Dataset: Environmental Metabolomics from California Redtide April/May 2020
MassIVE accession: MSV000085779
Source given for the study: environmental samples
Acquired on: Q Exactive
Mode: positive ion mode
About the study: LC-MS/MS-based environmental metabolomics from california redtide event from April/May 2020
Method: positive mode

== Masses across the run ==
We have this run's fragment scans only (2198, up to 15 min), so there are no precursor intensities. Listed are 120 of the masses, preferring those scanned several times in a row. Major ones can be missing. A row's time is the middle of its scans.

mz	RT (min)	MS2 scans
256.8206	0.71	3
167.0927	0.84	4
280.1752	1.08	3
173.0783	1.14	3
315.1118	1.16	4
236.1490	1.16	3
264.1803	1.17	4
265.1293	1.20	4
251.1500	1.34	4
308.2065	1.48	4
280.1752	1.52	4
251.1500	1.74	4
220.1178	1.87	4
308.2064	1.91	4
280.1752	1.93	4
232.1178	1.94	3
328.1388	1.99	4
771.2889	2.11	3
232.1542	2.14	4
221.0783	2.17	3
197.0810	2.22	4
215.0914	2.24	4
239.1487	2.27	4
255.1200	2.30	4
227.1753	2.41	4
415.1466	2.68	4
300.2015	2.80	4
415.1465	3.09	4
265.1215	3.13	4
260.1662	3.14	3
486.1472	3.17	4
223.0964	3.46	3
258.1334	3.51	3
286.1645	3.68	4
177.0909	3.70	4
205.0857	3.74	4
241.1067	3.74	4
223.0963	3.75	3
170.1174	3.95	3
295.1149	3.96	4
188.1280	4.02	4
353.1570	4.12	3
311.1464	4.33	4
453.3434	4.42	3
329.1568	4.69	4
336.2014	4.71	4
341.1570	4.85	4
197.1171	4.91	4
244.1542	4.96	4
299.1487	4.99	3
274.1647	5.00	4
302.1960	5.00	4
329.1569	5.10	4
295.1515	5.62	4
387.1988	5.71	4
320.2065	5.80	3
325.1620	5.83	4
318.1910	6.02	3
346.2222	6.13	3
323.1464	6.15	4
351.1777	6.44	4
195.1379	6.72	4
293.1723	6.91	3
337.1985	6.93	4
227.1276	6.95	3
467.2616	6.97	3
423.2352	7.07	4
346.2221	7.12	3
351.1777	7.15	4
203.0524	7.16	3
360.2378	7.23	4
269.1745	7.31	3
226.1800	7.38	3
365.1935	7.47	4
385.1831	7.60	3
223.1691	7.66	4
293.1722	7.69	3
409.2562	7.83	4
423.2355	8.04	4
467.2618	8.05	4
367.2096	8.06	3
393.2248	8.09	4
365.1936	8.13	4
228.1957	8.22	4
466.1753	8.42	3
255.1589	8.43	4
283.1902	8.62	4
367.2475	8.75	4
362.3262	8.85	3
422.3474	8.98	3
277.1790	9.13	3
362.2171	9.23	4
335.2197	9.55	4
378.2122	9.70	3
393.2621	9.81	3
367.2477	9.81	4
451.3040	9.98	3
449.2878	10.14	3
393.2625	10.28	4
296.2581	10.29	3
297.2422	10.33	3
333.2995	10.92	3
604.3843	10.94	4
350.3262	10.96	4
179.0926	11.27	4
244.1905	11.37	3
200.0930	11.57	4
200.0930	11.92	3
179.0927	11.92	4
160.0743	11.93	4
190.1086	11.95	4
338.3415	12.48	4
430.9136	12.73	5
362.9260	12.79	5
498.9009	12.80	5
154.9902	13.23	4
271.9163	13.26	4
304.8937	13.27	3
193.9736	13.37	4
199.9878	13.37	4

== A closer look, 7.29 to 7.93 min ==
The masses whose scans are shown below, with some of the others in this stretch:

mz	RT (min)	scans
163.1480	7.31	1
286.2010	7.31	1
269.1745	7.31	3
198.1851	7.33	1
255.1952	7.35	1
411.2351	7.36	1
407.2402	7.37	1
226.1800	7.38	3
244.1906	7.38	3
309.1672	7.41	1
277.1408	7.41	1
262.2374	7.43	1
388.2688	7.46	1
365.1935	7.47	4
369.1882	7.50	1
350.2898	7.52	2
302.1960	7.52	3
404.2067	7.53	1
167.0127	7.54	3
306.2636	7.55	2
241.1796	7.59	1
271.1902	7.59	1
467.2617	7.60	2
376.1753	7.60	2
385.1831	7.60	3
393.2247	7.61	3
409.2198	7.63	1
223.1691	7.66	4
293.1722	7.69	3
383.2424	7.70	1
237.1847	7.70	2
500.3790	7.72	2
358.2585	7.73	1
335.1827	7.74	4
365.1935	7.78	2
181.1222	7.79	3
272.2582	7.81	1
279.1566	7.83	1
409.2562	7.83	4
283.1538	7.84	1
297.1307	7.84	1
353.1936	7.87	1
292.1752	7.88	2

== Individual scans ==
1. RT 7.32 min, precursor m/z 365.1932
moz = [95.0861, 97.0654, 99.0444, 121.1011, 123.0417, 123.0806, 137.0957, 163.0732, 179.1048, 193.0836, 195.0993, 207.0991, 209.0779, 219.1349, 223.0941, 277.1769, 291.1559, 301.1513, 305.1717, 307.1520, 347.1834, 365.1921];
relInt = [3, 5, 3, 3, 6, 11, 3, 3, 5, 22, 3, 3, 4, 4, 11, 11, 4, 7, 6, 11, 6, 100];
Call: Tentative composition C18H30NaO6+. Estimated probability 0.64.
Assigned peaks: 365.1921 C18H30NaO6+ precursor | 347.1834 C18H28NaO5+ loss of H2O | 307.1520 C15H24NaO5+ loss of C3H6O | 223.0941 C10H16NaO4+ | 207.0991 C10H16NaO3+ | 195.0993 C9H16NaO3+ | 193.0836 C9H14NaO3+ | 179.1048 C9H16NaO2+ | 163.0732 C8H12NaO2+ | 123.0417 C5H8NaO2+ | 99.0444 C5H7O2+ | 97.0654 C6H9O+ | 95.0861 C7H11+

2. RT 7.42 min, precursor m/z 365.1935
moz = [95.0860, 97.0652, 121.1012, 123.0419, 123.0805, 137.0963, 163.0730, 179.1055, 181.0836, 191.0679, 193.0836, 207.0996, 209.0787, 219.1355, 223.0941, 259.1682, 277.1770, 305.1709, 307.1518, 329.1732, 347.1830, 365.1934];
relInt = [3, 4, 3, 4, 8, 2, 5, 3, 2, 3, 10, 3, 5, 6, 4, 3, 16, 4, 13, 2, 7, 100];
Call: Tentative composition C18H30NaO6+. Estimated probability 0.64.
Assigned peaks: 365.1934 C18H30NaO6+ precursor | 347.1830 C18H28NaO5+ loss of H2O | 307.1518 C15H24NaO5+ loss of C3H6O | 259.1682 C15H24NaO2+ | 223.0941 C10H16NaO4+ | 219.1355 C12H20NaO2+ | 209.0787 C9H14NaO4+ | 207.0996 C10H16NaO3+ | 193.0836 C9H14NaO3+ | 191.0679 C9H12NaO3+ | 181.0836 C8H14NaO3+ | 179.1055 C9H16NaO2+ | 163.0730 C8H12NaO2+ | 123.0419 C5H8NaO2+ | 97.0652 C6H9O+ | 95.0860 C7H11+

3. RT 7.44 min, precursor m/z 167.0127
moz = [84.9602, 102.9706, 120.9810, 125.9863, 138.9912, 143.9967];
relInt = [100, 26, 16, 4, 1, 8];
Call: Likely inorganic or metal-containing ion. Estimated probability 0.80.

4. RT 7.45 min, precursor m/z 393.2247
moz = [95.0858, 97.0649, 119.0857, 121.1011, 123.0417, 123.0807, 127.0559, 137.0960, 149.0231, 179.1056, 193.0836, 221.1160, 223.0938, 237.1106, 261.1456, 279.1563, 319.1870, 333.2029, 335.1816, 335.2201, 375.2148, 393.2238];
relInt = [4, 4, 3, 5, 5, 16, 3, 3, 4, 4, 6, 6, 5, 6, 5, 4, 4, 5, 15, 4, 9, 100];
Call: Likely formula C20H34O6 ([M+Na]+, ion C20H34NaO6+). Estimated probability 0.82.
Assigned peaks: 393.2238 C20H34NaO6+ precursor | 375.2148 C20H32NaO5+ loss of H2O | 335.2201 C18H32NaO4+ loss of C2H2O2 | 279.1563 C14H24NaO4+ | 237.1106 C11H18NaO4+ | 223.0938 C10H16NaO4+ | 221.1160 C11H18NaO3+ | 193.0836 C9H14NaO3+ | 179.1056 C9H16NaO2+ | 149.0231 C8H5O3+ | 123.0417 C5H8NaO2+ | 119.0857 C9H11+ | 97.0649 C6H9O+ | 95.0858 C7H11+

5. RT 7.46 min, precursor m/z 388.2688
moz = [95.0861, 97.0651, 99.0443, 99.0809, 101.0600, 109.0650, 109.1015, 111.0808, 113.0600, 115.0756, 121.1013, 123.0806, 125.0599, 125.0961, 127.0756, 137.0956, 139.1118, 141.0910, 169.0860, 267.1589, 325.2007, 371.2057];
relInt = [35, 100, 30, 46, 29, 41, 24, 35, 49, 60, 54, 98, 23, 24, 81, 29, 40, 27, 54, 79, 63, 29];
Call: Likely formula C20H34O6 ([M+NH4]+, ion C20H38NO6+). Another ion of the same compound would help confirm this. Estimated probability 0.77.
Assigned peaks: 325.2007 C18H29O5+ | 169.0860 C9H13O3+ | 141.0910 C8H13O2+ | 139.1118 C9H15O+ | 127.0756 C7H11O2+ | 125.0961 C8H13O+ | 125.0599 C7H9O2+ | 115.0756 C6H11O2+ | 113.0600 C6H9O2+ | 111.0808 C7H11O+ | 109.1015 C8H13+ | 109.0650 C7H9O+ | 101.0600 C5H9O2+ | 99.0809 C6H11O+ | 99.0443 C5H7O2+ | 97.0651 C6H9O+ | 95.0861 C7H11+

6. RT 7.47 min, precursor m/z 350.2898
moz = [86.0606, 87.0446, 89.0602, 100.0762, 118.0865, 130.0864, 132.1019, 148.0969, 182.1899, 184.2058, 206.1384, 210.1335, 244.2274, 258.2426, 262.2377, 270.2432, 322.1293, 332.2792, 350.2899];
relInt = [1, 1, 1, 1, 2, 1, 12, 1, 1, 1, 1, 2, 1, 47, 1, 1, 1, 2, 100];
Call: Tentative composition C18H40NO5+. Estimated probability 0.58.
Assigned peaks: 350.2899 C18H40NO5+ precursor | 258.2426 C15H32NO2+ loss of C3H8O3 | 132.1019 C6H14NO2+ | 118.0865 C5H12NO2+

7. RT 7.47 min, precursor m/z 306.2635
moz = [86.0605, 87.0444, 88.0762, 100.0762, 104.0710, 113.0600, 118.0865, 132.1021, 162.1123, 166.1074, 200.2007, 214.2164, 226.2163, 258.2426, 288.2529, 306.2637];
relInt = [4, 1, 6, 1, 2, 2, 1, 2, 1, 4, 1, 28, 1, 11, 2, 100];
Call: Tentative composition C16H36NO4+. Estimated probability 0.89.
Ranked candidates for C16H35NO4 [M+H]+: 3-[decyl(2,3-dihydroxypropyl)amino]propane-1,2-diol, CCCCCCCCCCN(CC(O)CO)CC(O)CO (0.09) | CCCCCCCCCC[N+]([O-])(CCO)CCOCCO (in silico) (0.06) | not listed (0.85)
Assigned peaks: 306.2637 C16H36NO4+ precursor | 258.2426 C15H32NO2+ loss of CH4O2 | 214.2164 C13H28NO+ loss of C3H8O3 | 166.1074 C6H16NO4+ | 162.1123 C7H16NO3+ | 132.1021 C6H14NO2+ | 113.0600 C6H9O2+ | 104.0710 C4H10NO2+ | 88.0762 C4H10NO+ | 86.0605 C4H8NO+

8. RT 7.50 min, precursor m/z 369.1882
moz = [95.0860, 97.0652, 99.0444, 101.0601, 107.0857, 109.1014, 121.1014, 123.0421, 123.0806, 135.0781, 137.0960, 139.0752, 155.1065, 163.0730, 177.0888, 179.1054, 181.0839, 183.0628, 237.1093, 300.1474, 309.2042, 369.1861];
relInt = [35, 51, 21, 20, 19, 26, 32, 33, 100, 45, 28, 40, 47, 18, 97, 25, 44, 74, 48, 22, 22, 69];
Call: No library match. Ranked ion formulas (unconfirmed): C17H30NaO7+ 0.21. Fragments with one fitting formula: 109.1014 C8H13+, 107.0857 C8H11+, 101.0601 C5H9O2+, 99.0444 C5H7O2+, 97.0652 C6H9O+, 95.0860 C7H11+.

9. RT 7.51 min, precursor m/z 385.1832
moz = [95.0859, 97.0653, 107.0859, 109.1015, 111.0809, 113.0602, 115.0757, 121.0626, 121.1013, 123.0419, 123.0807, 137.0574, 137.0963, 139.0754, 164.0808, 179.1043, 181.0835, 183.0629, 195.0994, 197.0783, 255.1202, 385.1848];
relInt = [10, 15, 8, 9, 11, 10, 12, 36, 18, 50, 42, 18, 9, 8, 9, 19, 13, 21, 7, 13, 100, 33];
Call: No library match. Ranked ion formulas (unconfirmed): C17H30NaO8+ 0.24. Fragments with one fitting formula: 115.0757 C6H11O2+, 113.0602 C6H9O2+, 111.0809 C7H11O+, 109.1015 C8H13+, 107.0859 C8H11+, 97.0653 C6H9O+, 95.0859 C7H11+.

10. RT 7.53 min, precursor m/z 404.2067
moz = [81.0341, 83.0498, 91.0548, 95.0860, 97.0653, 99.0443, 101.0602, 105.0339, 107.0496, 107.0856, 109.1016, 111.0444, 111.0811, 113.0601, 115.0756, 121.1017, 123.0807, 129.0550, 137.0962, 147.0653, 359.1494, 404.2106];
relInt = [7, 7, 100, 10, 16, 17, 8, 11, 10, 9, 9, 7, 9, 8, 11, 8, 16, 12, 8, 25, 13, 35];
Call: Likely formula C22H26O6 ([M+NH4]+, ion C22H30NO6+). Estimated probability 0.94.
Assigned peaks: 404.2106 C22H30NO6+ precursor | 359.1494 C20H23O6+ loss of C2H7N | 147.0653 C6H11O4+ | 129.0550 C6H9O3+ | 115.0756 C6H11O2+ | 113.0601 C6H9O2+ | 111.0811 C7H11O+ | 111.0444 C6H7O2+ | 109.1016 C8H13+ | 107.0856 C8H11+ | 107.0496 C7H7O+ | 105.0339 C7H5O+ | 101.0602 C5H9O2+ | 99.0443 C5H7O2+ | 97.0653 C6H9O+ | 95.0860 C7H11+ | 91.0548 C7H7+ | 83.0498 C5H7O+ | 81.0341 C5H5O+

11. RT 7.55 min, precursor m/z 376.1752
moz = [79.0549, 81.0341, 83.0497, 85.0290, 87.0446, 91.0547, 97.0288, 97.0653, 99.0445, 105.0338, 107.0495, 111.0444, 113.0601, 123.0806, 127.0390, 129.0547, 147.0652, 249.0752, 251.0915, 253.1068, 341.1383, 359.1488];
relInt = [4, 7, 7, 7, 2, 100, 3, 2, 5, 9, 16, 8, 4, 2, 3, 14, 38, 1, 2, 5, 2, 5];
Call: Composition C20H26NO6+; not identified further. Estimated probability 1.00.
Assigned peaks: 359.1488 C20H23O6+ loss of NH3 | 253.1068 C13H17O5+ | 147.0652 C6H11O4+ | 129.0547 C6H9O3+ | 111.0444 C6H7O2+ | 107.0495 C7H7O+ | 105.0338 C7H5O+ | 99.0445 C5H7O2+ | 91.0547 C7H7+ | 85.0290 C4H5O2+ | 83.0497 C5H7O+ | 81.0341 C5H5O+ | 79.0549 C6H7+

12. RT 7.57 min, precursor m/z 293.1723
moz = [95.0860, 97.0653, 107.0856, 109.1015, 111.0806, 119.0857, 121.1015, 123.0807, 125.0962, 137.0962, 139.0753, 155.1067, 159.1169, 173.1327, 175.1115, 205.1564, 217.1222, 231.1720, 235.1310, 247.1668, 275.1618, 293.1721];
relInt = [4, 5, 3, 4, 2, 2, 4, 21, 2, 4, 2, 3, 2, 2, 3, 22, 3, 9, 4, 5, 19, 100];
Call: Likely formula C15H26O4 ([M+Na]+, ion C15H26NaO4+). This scan alone may not settle the call. Estimated probability 0.75.
Assigned peaks: 293.1721 C15H26NaO4+ precursor | 275.1618 C15H24NaO3+ loss of H2O | 247.1668 C14H24NaO2+ loss of CH2O2 | 235.1310 C12H20NaO3+ loss of C3H6O | 231.1720 C14H24NaO+ loss of CH2O3 | 205.1564 C12H22NaO+ loss of C3H4O3 | 175.1115 C12H15O+ | 173.1327 C13H17+ | 159.1169 C12H15+ | 155.1067 C9H15O2+ | 139.0753 C8H11O2+ | 125.0962 C8H13O+ | 119.0857 C9H11+ | 111.0806 C7H11O+ | 109.1015 C8H13+ | 107.0856 C8H11+ | 97.0653 C6H9O+ | 95.0860 C7H11+

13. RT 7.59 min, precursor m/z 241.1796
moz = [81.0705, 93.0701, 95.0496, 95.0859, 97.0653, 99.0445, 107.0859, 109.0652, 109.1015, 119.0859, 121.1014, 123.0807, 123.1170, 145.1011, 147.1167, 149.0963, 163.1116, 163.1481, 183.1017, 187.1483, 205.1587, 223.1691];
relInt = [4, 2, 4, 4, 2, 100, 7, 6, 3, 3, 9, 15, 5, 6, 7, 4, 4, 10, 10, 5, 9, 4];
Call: Composition C14H25O3+; not identified further. Estimated probability 1.00.
Assigned peaks: 205.1587 C14H21O+ loss of 2 H2O | 187.1483 C14H19+ loss of 3 H2O | 183.1017 C10H15O3+ loss of C4H10 | 163.1481 C12H19+ loss of C2H6O3 | 163.1116 C11H15O+ | 147.1167 C11H15+ | 145.1011 C11H13+ | 123.1170 C9H15+ | 109.0652 C7H9O+ | 107.0859 C8H11+ | 99.0445 C5H7O2+ | 95.0496 C6H7O+

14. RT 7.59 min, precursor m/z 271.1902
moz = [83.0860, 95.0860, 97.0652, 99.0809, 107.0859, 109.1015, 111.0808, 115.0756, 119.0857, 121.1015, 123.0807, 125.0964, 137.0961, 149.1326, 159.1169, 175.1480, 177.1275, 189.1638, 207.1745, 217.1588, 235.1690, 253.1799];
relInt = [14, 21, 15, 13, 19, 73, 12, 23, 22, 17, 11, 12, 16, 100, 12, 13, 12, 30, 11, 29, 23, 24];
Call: Likely formula C15H26O4 ([M+H]+, ion C15H27O4+). Estimated probability 0.91.
Assigned peaks: 253.1799 C15H25O3+ loss of H2O | 235.1690 C15H23O2+ loss of 2 H2O | 217.1588 C15H21O+ loss of 3 H2O | 207.1745 C14H23O+ loss of CH2O2 + H2O | 189.1638 C14H21+ | 177.1275 C12H17O+ | 175.1480 C13H19+ | 159.1169 C12H15+ | 149.1326 C11H17+ | 125.0964 C8H13O+ | 119.0857 C9H11+ | 115.0756 C6H11O2+ | 111.0808 C7H11O+ | 109.1015 C8H13+ | 107.0859 C8H11+ | 99.0809 C6H11O+ | 97.0652 C6H9O+ | 95.0860 C7H11+ | 83.0860 C6H11+

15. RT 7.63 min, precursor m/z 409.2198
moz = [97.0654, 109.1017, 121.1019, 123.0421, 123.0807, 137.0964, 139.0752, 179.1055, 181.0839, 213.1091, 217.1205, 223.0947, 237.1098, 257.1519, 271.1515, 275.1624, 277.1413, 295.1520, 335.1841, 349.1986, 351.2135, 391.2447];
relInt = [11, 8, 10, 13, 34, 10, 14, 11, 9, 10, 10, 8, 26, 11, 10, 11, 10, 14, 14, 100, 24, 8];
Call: Likely formula C20H34O7 ([M+Na]+, ion C20H34NaO7+). Estimated probability 0.87.
Assigned peaks: 349.1986 C18H30NaO5+ loss of C2H4O2 | 335.1841 C17H28NaO5+ loss of C3H6O2 | 295.1520 C14H24NaO5+ | 277.1413 C14H22NaO4+ | 275.1624 C15H24NaO3+ | 271.1515 C12H24NaO5+ | 257.1519 C15H22NaO2+ | 237.1098 C11H18NaO4+ | 223.0947 C10H16NaO4+ | 217.1205 C12H18NaO2+ | 181.0839 C8H14NaO3+ | 179.1055 C9H16NaO2+ | 139.0752 C8H11O2+ | 123.0421 C5H8NaO2+ | 109.1017 C8H13+ | 97.0654 C6H9O+

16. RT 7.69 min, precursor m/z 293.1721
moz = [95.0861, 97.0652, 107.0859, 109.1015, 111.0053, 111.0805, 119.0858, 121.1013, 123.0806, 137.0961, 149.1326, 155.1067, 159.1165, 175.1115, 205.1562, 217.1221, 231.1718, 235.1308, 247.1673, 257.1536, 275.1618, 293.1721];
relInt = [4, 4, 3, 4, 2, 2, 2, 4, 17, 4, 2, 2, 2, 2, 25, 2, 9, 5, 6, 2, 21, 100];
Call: Likely formula C15H26O4 ([M+Na]+, ion C15H26NaO4+). This scan alone may not settle the call. Estimated probability 0.75.
Assigned peaks: 293.1721 C15H26NaO4+ precursor | 275.1618 C15H24NaO3+ loss of H2O | 247.1673 C14H24NaO2+ loss of CH2O2 | 235.1308 C12H20NaO3+ loss of C3H6O | 231.1718 C14H24NaO+ loss of CH2O3 | 205.1562 C12H22NaO+ loss of C3H4O3 | 175.1115 C12H15O+ | 159.1165 C12H15+ | 155.1067 C9H15O2+ | 149.1326 C11H17+ | 119.0858 C9H11+ | 111.0805 C7H11O+ | 111.0053 C3H4NaO3+ | 109.1015 C8H13+ | 107.0859 C8H11+ | 97.0652 C6H9O+ | 95.0861 C7H11+

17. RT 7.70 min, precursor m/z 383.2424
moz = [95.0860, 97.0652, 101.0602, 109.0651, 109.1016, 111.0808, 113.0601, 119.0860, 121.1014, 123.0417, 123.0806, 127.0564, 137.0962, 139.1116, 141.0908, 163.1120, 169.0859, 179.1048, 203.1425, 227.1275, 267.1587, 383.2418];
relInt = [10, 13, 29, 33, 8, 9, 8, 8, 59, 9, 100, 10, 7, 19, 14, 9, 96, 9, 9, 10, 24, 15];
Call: Likely formula C21H34O6 ([M+H]+, ion C21H35O6+). Estimated probability 0.85.
Assigned peaks: 383.2418 C21H35O6+ precursor | 267.1587 C15H23O4+ | 227.1275 C12H19O4+ | 203.1425 C14H19O+ | 169.0859 C9H13O3+ | 163.1120 C11H15O+ | 141.0908 C8H13O2+ | 139.1116 C9H15O+ | 119.0860 C9H11+ | 113.0601 C6H9O2+ | 111.0808 C7H11O+ | 109.1016 C8H13+ | 109.0651 C7H9O+ | 101.0602 C5H9O2+ | 97.0652 C6H9O+ | 95.0860 C7H11+

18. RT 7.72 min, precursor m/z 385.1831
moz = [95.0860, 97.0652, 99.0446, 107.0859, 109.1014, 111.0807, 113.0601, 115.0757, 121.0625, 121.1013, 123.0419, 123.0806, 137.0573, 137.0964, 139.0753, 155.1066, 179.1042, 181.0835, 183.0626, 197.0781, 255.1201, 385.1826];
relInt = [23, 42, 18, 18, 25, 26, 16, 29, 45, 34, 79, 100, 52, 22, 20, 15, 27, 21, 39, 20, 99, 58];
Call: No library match. Ranked ion formulas (unconfirmed): C17H30NaO8+ 0.24. Fragments with one fitting formula: 155.1066 C9H15O2+, 115.0757 C6H11O2+, 113.0601 C6H9O2+, 111.0807 C7H11O+, 109.1014 C8H13+, 107.0859 C8H11+, 99.0446 C5H7O2+, 97.0652 C6H9O+, 95.0860 C7H11+.

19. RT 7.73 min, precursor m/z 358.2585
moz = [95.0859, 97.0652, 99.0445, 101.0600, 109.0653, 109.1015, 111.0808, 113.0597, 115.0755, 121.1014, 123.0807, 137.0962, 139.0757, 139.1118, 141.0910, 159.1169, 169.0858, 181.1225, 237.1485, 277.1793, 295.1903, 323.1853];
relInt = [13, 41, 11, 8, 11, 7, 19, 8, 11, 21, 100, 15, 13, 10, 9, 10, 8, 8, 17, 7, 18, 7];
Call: Likely formula C19H32O5 ([M+NH4]+, ion C19H36NO5+). Estimated probability 0.84.
Assigned peaks: 295.1903 C17H27O4+ | 181.1225 C11H17O2+ | 169.0858 C9H13O3+ | 159.1169 C12H15+ | 141.0910 C8H13O2+ | 139.1118 C9H15O+ | 139.0757 C8H11O2+ | 115.0755 C6H11O2+ | 113.0597 C6H9O2+ | 111.0808 C7H11O+ | 109.1015 C8H13+ | 109.0653 C7H9O+ | 101.0600 C5H9O2+ | 99.0445 C5H7O2+ | 97.0652 C6H9O+ | 95.0859 C7H11+

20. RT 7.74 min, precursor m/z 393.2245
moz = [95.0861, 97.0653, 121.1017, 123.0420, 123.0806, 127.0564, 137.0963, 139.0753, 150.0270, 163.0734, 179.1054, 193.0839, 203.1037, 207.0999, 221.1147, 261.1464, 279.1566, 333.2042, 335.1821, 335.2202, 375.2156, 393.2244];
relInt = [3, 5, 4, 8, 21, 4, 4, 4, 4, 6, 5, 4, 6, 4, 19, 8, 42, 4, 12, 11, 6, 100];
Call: Likely formula C20H34O6 ([M+Na]+, ion C20H34NaO6+). Estimated probability 0.82.
Assigned peaks: 393.2244 C20H34NaO6+ precursor | 375.2156 C20H32NaO5+ loss of H2O | 335.2202 C18H32NaO4+ loss of C2H2O2 | 333.2042 C18H30NaO4+ loss of C2H4O2 | 279.1566 C14H24NaO4+ | 261.1464 C14H22NaO3+ | 221.1147 C11H18NaO3+ | 207.0999 C10H16NaO3+ | 193.0839 C9H14NaO3+ | 179.1054 C9H16NaO2+ | 163.0734 C8H12NaO2+ | 139.0753 C8H11O2+ | 123.0420 C5H8NaO2+ | 97.0653 C6H9O+ | 95.0861 C7H11+

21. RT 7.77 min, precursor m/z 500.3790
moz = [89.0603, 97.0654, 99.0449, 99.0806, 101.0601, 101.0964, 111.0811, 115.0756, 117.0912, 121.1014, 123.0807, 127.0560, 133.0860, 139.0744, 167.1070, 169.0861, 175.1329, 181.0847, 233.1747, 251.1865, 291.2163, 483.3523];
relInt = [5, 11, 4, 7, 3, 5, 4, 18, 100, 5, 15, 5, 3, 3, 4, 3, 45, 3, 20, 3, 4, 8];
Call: [M+NH4]+ of C24H50O9, probably PPG (8), CC(O)COC(C)COC(C)COC(C)COC(C)COC(C)COC(C)COC(C)CO. Estimated probability 0.74. Class: Organooxygen compounds.
Ranked candidates for C24H50O9 [M+NH4]+: PPG (8), CC(O)COC(C)COC(C)COC(C)COC(C)COC(C)COC(C)COC(C)CO (0.74) | OCCCOCCCOCCCOCCCOCCCOCCCOCCCOCCCO (0.05) | CC(O)COC(C)COC(C)COC(C)COCC(C)OCC(C)OCC(C)OCC(C)O (0.04) | not listed (0.17)
Assigned peaks: 233.1747 C12H25O4+ | 175.1329 C9H19O3+ | 117.0912 C6H13O2+ | 115.0756 C6H11O2+ | 111.0811 C7H11O+ | 101.0964 C6H13O+ | 99.0806 C6H11O+ | 97.0654 C6H9O+ | 89.0603 C4H9O2+ from *COC(C)CO

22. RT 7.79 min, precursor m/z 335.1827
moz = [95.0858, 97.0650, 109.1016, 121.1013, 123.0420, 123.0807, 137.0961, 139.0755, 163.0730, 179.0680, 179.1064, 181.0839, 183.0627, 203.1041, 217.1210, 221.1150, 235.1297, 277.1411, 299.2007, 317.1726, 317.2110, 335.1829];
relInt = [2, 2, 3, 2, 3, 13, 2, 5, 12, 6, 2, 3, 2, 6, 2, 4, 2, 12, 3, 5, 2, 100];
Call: Likely formula C17H28O5 ([M+Na]+, ion C17H28NaO5+). Estimated probability 0.81.
Assigned peaks: 335.1829 C17H28NaO5+ precursor | 317.1726 C17H26NaO4+ loss of H2O | 277.1411 C14H22NaO4+ loss of C3H6O | 221.1150 C11H18NaO3+ | 217.1210 C12H18NaO2+ | 203.1041 C11H16NaO2+ | 183.0627 C7H12NaO4+ | 181.0839 C8H14NaO3+ | 179.1064 C11H15O2+ | 179.0680 C8H12NaO3+ | 163.0730 C8H12NaO2+ | 139.0755 C8H11O2+ | 123.0420 C5H8NaO2+ | 109.1016 C8H13+ | 97.0650 C6H9O+ | 95.0858 C7H11+

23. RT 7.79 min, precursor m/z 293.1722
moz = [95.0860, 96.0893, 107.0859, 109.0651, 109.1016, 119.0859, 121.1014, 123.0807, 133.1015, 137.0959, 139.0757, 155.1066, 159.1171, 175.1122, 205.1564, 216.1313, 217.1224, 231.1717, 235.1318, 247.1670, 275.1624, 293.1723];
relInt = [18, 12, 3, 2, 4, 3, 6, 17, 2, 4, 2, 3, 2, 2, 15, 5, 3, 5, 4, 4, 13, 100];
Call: Likely formula C15H26O4 ([M+Na]+, ion C15H26NaO4+). This scan alone may not settle the call. Estimated probability 0.77.
Assigned peaks: 293.1723 C15H26NaO4+ precursor | 275.1624 C15H24NaO3+ loss of H2O | 247.1670 C14H24NaO2+ loss of CH2O2 | 235.1318 C12H20NaO3+ loss of C3H6O | 231.1717 C14H24NaO+ loss of CH2O3 | 205.1564 C12H22NaO+ loss of C3H4O3 | 175.1122 C12H15O+ | 159.1171 C12H15+ | 155.1066 C9H15O2+ | 139.0757 C8H11O2+ | 133.1015 C10H13+ | 119.0859 C9H11+ | 109.1016 C8H13+ | 109.0651 C7H9O+ | 107.0859 C8H11+ | 95.0860 C7H11+

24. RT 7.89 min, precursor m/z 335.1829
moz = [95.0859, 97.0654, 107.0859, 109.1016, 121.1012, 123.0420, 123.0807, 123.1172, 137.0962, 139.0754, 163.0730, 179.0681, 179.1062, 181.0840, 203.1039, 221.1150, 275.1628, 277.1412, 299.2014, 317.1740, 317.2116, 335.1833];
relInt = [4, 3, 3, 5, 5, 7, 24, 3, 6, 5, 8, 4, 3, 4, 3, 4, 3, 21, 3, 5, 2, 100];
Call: Likely formula C17H28O5 ([M+Na]+, ion C17H28NaO5+). Estimated probability 0.80.
Assigned peaks: 335.1833 C17H28NaO5+ precursor | 277.1412 C14H22NaO4+ loss of C3H6O | 275.1628 C15H24NaO3+ loss of C2H4O2 | 221.1150 C11H18NaO3+ | 203.1039 C11H16NaO2+ | 181.0840 C8H14NaO3+ | 179.1062 C11H15O2+ | 179.0681 C8H12NaO3+ | 163.0730 C8H12NaO2+ | 139.0754 C8H11O2+ | 123.1172 C9H15+ | 123.0420 C5H8NaO2+ | 109.1016 C8H13+ | 107.0859 C8H11+ | 97.0654 C6H9O+ | 95.0859 C7H11+

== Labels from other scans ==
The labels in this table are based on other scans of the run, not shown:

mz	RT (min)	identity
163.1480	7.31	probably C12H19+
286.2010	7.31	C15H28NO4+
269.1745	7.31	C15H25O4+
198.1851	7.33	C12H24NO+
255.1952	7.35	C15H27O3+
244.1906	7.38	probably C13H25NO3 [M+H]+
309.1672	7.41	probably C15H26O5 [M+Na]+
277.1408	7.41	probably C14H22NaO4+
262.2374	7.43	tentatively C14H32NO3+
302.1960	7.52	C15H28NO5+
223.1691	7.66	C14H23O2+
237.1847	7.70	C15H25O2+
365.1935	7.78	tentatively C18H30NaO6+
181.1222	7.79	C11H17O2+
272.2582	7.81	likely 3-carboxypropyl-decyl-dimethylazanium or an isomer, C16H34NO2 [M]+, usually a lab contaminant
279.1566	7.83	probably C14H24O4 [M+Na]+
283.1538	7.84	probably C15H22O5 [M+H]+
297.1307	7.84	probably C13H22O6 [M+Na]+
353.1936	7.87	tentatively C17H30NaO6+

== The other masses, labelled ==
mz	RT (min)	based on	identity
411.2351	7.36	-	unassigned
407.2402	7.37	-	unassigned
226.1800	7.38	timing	probably [M+H-H2O]+ of the molecule that gives 244.1906 (C13H25NO3)
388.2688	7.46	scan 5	probably C20H34O6 [M+NH4]+
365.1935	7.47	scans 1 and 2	tentatively C18H30NaO6+
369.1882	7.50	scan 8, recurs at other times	unassigned (perhaps background, or a peak's tail)
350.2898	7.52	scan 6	tentatively C18H40NO5+
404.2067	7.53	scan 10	probably C22H26O6 [M+NH4]+
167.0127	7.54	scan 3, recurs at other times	probably an inorganic or metal-containing ion (perhaps background, or a peak's tail)
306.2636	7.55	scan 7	tentatively C16H36NO4+
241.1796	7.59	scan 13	C14H25O3+
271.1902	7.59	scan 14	probably C15H26O4 [M+H]+
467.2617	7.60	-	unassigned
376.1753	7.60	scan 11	C20H26NO6+
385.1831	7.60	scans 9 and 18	unassigned
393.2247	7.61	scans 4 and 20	probably C20H34O6 [M+Na]+
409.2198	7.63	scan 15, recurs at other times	probably C20H34O7 [M+Na]+ (perhaps background, or a peak's tail)
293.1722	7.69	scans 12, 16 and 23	probably C15H26O4 [M+Na]+
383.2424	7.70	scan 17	probably C21H34O6 [M+H]+
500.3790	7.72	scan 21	likely PPG (8), C24H50O9 [M+NH4]+, usually a lab contaminant
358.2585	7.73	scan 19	probably C19H32O5 [M+NH4]+
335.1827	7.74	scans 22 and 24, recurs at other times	probably C17H28O5 [M+Na]+ (perhaps background, or a peak's tail)
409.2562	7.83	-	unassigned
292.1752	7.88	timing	probably [M+NH4]+ of the molecule that gives 297.1307 (C13H22O6)

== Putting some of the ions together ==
- At 7.38 min, 2 masses probably come from one molecule, C13H25NO3: 244.1906 [M+H]+ and 226.1800 [M+H-H2O]+.
- At 7.84 min, 2 masses probably come from one molecule, C13H22O6: 297.1307 [M+Na]+ and 292.1752 [M+NH4]+.